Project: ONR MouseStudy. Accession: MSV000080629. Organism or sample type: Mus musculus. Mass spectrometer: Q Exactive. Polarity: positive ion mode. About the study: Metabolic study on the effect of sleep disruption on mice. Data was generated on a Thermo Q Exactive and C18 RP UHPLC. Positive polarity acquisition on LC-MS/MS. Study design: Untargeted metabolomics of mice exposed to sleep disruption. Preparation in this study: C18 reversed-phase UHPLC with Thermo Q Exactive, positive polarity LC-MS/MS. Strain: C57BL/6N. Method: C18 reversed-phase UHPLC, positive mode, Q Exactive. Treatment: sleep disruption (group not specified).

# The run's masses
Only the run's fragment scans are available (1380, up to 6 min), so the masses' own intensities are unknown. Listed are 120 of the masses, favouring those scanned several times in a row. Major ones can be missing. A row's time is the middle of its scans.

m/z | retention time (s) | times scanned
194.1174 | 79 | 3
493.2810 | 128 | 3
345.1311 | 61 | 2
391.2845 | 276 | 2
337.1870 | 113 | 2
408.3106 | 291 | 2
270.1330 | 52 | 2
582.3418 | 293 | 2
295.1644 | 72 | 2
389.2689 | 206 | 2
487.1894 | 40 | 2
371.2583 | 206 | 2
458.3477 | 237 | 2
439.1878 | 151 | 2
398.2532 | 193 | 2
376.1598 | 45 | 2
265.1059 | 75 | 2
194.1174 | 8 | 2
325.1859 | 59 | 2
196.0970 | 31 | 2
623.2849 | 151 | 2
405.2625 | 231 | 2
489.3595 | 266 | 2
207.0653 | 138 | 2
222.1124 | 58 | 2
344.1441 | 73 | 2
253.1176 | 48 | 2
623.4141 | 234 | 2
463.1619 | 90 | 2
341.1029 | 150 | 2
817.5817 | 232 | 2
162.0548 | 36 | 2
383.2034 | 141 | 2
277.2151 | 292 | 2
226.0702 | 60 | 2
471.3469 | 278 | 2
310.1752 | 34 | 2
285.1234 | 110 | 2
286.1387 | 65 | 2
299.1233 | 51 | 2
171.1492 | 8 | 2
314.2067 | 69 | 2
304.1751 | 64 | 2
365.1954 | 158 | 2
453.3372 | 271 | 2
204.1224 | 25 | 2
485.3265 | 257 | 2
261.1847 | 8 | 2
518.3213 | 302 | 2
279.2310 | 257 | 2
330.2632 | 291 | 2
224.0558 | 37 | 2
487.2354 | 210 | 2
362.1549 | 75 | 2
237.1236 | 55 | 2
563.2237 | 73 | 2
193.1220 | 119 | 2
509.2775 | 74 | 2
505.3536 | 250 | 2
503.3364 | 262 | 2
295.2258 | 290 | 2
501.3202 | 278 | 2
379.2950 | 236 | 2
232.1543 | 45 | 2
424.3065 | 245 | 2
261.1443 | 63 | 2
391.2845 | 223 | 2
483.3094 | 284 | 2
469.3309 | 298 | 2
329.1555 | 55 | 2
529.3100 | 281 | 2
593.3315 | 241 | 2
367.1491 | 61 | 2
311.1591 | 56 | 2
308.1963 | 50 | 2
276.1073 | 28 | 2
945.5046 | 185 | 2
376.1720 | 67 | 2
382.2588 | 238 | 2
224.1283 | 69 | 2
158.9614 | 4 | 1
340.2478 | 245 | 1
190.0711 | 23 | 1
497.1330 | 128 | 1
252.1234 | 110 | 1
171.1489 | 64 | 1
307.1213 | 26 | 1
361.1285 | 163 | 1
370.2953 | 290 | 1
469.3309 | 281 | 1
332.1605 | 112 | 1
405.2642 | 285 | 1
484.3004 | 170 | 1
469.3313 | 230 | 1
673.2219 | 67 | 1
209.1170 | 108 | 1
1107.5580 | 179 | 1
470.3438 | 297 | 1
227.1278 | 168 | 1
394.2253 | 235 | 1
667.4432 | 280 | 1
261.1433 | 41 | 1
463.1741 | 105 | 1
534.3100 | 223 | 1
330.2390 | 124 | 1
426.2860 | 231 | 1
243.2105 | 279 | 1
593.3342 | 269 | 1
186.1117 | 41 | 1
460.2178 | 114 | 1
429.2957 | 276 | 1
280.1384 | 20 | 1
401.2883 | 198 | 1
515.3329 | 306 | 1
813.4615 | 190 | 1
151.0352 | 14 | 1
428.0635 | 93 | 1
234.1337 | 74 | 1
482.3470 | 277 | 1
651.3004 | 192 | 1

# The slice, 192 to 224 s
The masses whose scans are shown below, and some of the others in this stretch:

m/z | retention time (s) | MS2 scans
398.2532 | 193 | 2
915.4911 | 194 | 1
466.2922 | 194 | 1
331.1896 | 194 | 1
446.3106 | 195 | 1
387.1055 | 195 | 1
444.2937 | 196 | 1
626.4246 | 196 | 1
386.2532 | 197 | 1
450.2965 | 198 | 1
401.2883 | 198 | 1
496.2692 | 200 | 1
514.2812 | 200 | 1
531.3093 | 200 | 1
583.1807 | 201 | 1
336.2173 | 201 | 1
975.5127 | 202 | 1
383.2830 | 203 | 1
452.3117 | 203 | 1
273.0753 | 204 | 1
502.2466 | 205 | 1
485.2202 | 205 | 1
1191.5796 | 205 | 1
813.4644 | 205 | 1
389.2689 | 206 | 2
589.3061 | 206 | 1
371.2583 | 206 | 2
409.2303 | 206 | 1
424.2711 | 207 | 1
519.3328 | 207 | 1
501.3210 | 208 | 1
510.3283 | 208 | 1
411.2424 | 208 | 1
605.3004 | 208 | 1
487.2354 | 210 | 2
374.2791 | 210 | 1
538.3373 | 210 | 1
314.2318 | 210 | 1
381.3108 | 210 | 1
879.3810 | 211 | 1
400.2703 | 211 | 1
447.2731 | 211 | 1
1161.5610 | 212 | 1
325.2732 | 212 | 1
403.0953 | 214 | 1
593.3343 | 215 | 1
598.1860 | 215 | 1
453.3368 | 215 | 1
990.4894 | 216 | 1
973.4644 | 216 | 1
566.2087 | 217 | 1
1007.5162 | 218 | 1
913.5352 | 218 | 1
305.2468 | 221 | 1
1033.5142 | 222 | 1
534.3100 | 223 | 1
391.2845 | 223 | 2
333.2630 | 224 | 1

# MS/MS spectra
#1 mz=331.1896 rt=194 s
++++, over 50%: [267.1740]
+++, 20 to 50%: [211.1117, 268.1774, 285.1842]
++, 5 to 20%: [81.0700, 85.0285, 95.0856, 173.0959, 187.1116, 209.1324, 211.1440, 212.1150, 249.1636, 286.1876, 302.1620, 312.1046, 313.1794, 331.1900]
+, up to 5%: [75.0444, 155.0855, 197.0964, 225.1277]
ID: Neutral losses: CH2O2 to 285.1842, CH2O2 + H2O to 267.1740. [M+H]+ of C20H26O4; a weak lead is 15-Hydroxy-7-oxodehydroabietic acid, CC(C)(O)c1ccc2c(c1)C(=O)CC1C(C)(C(=O)O)CCCC21C or something close to it. Confidence 0.67. Class: Prenol lipids.
Structure candidates for C20H26O4 [M+H]+, most likely first: 0.24 15-Hydroxy-7-oxodehydroabietic acid, CC(C)(O)c1ccc2c(c1)C(=O)CC1C(C)(C(=O)O)CCCC21C; 0.12 C=C(CO)c1ccc2c(c1)C(O)CC1C(C)(C(=O)O)CCCC21C; 0.64 something else

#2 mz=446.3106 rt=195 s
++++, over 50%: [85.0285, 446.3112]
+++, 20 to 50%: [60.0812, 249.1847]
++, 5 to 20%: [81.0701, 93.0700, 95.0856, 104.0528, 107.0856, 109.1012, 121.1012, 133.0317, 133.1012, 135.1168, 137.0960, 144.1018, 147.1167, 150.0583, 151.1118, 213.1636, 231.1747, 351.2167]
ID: Tentatively the lipid CAR 16:1;O3 (C23H43NO7, [M+H]+). Confidence 0.86.

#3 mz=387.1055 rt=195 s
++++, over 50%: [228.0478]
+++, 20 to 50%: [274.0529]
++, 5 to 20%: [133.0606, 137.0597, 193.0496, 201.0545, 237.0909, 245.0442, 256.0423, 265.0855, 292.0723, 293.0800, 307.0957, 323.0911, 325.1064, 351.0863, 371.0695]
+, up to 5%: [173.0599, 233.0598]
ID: Neutral losses: CH2O2 + H2O to 323.0911. Assigned product ions: 307.0957 C19H15O4+, 201.0545 C12H9O3+. Ion formula C20H19O8+; adduct and structure open. Some main peaks are unassigned, so the spectrum may be mixed.

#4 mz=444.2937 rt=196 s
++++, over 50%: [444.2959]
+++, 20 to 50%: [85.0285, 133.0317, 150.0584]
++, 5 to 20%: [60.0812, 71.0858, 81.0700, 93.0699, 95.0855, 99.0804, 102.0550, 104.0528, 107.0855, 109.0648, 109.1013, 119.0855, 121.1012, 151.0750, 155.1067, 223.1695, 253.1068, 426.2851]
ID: Neutral losses: H2O to 426.2851. Tentative composition C23H42NO7+. A better scan would help confirm this. Confidence 0.73.

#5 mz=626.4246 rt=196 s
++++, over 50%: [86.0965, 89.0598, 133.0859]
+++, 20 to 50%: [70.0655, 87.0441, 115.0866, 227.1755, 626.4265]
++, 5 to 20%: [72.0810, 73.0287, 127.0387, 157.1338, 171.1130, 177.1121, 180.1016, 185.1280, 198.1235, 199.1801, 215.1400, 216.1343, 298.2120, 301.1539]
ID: Tentative composition C30H56N7O7+. A better scan would help confirm this. Confidence 0.68.

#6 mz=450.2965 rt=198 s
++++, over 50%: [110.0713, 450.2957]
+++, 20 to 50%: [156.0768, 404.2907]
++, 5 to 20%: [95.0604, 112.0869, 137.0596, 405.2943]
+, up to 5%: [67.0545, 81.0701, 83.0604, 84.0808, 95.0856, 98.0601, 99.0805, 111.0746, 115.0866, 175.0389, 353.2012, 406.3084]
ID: Tentative composition C24H40N3O5+. Confidence 0.58.

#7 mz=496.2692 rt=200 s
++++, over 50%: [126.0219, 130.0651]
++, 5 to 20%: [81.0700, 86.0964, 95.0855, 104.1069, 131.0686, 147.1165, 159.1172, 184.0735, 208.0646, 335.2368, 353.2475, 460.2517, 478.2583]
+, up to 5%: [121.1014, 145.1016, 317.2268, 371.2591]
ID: Ion formula C26H42NO6S+; adduct and structure open. Confidence 1.00. Class: Steroids and steroid derivatives.

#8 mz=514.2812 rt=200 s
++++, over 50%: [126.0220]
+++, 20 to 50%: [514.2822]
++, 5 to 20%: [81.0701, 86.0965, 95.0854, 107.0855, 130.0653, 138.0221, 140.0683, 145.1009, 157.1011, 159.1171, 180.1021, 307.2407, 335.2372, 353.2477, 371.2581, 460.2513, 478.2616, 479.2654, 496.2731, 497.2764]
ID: Ion formula C26H44NO7S+; adduct and structure open. Confidence 1.00. Class: Steroids and steroid derivatives.

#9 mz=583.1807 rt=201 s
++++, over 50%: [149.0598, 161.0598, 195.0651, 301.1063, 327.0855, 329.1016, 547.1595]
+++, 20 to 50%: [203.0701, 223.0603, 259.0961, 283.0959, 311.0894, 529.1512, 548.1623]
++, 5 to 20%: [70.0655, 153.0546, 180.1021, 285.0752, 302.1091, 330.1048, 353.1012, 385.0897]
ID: Neutral losses: 2 H2O to 547.1595, 3 H2O to 529.1512. Small ions: 70.0655 C4H8N+.

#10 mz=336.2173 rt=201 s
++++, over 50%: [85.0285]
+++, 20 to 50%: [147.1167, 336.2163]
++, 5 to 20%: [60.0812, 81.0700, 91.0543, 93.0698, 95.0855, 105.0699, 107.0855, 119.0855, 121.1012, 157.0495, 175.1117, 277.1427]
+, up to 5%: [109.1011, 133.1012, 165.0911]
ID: Tentative composition C19H30NO4+. Confidence 0.80.

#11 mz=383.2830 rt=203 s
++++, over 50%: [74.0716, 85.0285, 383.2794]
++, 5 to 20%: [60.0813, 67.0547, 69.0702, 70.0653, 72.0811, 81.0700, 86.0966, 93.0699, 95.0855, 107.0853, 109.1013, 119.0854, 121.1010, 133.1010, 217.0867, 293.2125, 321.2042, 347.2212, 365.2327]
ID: Small ions: 95.0855 C7H11+, 85.0285 C4H5O2+, 81.0700 C6H9+, 74.0716 C2H8N3+, 60.0813 C3H10N+.

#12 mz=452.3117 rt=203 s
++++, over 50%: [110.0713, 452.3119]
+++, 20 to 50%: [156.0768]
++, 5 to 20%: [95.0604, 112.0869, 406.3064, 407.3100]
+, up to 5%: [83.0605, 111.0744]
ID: Assigned product ions: 406.3064 C23H40N3O3+, 156.0768 C6H10N3O2+, 110.0713 C5H8N3+, 95.0604 C5H7N2+. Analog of FA 18:2 amide of histidine; mass difference +34.0055, +H2O2. Formula C24H41N3O5, [M+H]+. Suggests two hydroxyls across a double bond. The link is tentative.

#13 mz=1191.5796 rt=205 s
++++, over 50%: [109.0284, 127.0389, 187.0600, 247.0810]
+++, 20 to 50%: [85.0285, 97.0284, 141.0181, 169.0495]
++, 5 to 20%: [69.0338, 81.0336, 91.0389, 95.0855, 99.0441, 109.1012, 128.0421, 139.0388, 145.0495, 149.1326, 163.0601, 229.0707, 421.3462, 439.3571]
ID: Ion formula C57H91O26+; adduct and structure open. Confidence 0.98. Class: Organooxygen compounds.

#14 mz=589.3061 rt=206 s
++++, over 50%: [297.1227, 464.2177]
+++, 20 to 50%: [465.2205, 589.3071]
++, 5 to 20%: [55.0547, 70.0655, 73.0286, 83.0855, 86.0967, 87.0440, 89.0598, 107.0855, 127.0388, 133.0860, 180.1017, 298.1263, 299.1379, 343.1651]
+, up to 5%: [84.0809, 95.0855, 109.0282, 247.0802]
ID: Fragments: 464.2177 C26H30N3O5+, 343.1651 C19H23N2O4+, 297.1227 C17H17N2O3+, 86.0967 C5H12N+. C33H41N4O6+; most likely C33H40N4O6 as [M+H]+. No structure assigned. Confidence 0.91.

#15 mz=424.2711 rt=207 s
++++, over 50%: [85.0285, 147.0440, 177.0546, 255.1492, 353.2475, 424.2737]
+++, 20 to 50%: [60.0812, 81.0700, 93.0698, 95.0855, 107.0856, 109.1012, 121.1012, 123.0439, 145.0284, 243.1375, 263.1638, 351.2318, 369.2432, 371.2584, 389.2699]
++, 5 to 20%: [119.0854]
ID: Fragments: 177.0546 C10H9O3+, 85.0285 C4H5O2+. [M+H]+ of CAR 16:4;O2, C23H37NO6 (rule-based lipid annotation).

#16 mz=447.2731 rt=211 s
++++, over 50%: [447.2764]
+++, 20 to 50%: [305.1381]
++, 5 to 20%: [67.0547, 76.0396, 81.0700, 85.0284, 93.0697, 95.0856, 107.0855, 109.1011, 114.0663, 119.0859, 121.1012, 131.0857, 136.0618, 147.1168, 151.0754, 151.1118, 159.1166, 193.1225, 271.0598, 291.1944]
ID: Small ions: 151.1118 C10H15O+, 109.1011 C8H13+, 95.0856 C7H11+, 85.0284 C4H5O2+, 81.0700 C6H9+.

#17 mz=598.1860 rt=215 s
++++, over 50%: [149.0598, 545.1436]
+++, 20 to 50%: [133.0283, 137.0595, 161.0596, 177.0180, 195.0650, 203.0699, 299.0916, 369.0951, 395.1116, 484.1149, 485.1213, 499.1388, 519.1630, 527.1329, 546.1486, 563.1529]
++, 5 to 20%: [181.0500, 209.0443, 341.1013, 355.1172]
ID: No annotation.

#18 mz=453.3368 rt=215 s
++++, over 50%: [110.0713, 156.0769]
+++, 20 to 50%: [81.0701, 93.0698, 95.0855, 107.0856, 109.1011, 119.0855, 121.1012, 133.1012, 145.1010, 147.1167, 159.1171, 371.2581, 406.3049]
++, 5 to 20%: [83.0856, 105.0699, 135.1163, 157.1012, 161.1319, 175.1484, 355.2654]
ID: Small ions: 121.1012 C9H13+, 109.1011 C8H13+, 107.0856 C8H11+, 95.0855 C7H11+, 81.0701 C6H9+.

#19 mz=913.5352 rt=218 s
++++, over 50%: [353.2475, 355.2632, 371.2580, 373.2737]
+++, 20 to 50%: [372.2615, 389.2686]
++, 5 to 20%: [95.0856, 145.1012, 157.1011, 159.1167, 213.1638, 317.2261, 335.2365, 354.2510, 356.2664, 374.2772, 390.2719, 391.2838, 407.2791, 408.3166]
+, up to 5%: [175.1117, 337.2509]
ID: Small ions: 159.1167 C12H15+, 157.1011 C12H13+, 145.1012 C11H13+, 95.0856 C7H11+.

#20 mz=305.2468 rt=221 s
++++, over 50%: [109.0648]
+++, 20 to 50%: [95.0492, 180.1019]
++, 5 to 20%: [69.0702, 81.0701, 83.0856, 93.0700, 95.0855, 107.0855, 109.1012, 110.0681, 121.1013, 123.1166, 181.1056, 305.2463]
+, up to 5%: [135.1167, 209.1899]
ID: Assigned product ions: 109.1012 C8H13+, 109.0648 C7H9O+, 95.0855 C7H11+, 95.0492 C6H7O+, 81.0701 C6H9+, 69.0702 C5H9+. Tentative composition C20H33O2+. Confidence 0.85.

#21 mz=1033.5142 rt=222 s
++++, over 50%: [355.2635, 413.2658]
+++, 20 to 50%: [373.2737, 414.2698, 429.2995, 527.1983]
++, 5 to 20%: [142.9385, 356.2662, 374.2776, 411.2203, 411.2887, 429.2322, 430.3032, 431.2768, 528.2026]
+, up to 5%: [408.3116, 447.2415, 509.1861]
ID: Tentative composition C50H81O22+. A better scan would help confirm this.

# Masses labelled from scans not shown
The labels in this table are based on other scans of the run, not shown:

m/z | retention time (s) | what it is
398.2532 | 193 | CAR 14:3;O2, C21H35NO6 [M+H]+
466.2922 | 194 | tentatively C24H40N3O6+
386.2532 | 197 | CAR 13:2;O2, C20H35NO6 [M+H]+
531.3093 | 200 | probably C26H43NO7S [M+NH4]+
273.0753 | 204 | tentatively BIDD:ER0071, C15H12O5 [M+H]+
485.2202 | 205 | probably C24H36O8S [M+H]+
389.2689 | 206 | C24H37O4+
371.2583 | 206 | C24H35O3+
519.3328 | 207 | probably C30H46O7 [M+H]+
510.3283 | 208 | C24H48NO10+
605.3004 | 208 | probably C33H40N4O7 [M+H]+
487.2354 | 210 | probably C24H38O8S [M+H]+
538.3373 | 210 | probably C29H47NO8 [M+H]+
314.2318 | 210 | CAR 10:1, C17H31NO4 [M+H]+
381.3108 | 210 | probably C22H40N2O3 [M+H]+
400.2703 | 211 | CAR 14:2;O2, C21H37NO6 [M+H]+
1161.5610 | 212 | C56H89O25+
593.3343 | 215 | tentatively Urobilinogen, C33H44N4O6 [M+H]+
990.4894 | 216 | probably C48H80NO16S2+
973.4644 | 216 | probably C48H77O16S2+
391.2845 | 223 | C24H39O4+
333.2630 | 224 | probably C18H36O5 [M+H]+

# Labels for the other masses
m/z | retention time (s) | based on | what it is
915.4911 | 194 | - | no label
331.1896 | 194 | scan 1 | tentatively 15-Hydroxy-7-oxodehydroabietic acid or an isomer, C20H26O4 [M+H]+
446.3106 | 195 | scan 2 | tentatively CAR 16:1;O3, C23H43NO7 [M+H]+
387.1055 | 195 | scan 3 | probably C20H19O8+ (the spectrum may be mixed)
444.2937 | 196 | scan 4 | tentatively C23H42NO7+
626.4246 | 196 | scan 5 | tentatively C30H56N7O7+
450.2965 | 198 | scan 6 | tentatively C24H40N3O5+
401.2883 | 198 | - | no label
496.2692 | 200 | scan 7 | C26H42NO6S+
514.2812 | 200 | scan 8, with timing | probably [M+H]+ of the molecule that gives 531.3093 (C26H43NO7S)
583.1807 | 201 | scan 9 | no label
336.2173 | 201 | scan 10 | tentatively C19H30NO4+
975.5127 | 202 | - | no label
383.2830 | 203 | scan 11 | no label
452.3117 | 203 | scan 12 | probably C24H41N3O5 [M+H]+
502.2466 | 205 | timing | probably [M+NH4]+ of the molecule that gives 485.2202 (C24H36O8S)
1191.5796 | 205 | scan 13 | C57H91O26+
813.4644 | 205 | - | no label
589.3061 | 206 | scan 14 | probably C33H40N4O6 [M+H]+
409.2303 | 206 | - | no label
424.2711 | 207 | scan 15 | CAR 16:4;O2, C23H37NO6 [M+H]+
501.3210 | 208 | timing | probably [M+H-H2O]+ of the molecule that gives 519.3328 (C30H46O7)
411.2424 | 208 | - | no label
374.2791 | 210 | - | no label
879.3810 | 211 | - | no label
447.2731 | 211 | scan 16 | no label
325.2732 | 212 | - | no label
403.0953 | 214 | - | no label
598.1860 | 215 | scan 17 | no label
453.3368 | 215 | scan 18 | no label
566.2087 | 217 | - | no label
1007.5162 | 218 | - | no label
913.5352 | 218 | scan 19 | no label
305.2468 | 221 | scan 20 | tentatively C20H33O2+
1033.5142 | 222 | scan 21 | tentatively C50H81O22+
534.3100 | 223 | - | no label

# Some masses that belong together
- At 200 s, 2 masses probably come from one molecule, C26H43NO7S: 531.3093 [M+NH4]+ and 514.2812 [M+H]+.
- At 205 s, 2 masses probably come from one molecule, C24H36O8S: 485.2202 [M+H]+ and 502.2466 [M+NH4]+.
- At 207 s, 2 masses probably come from one molecule, C30H46O7: 519.3328 [M+H]+ and 501.3210 [M+H-H2O]+.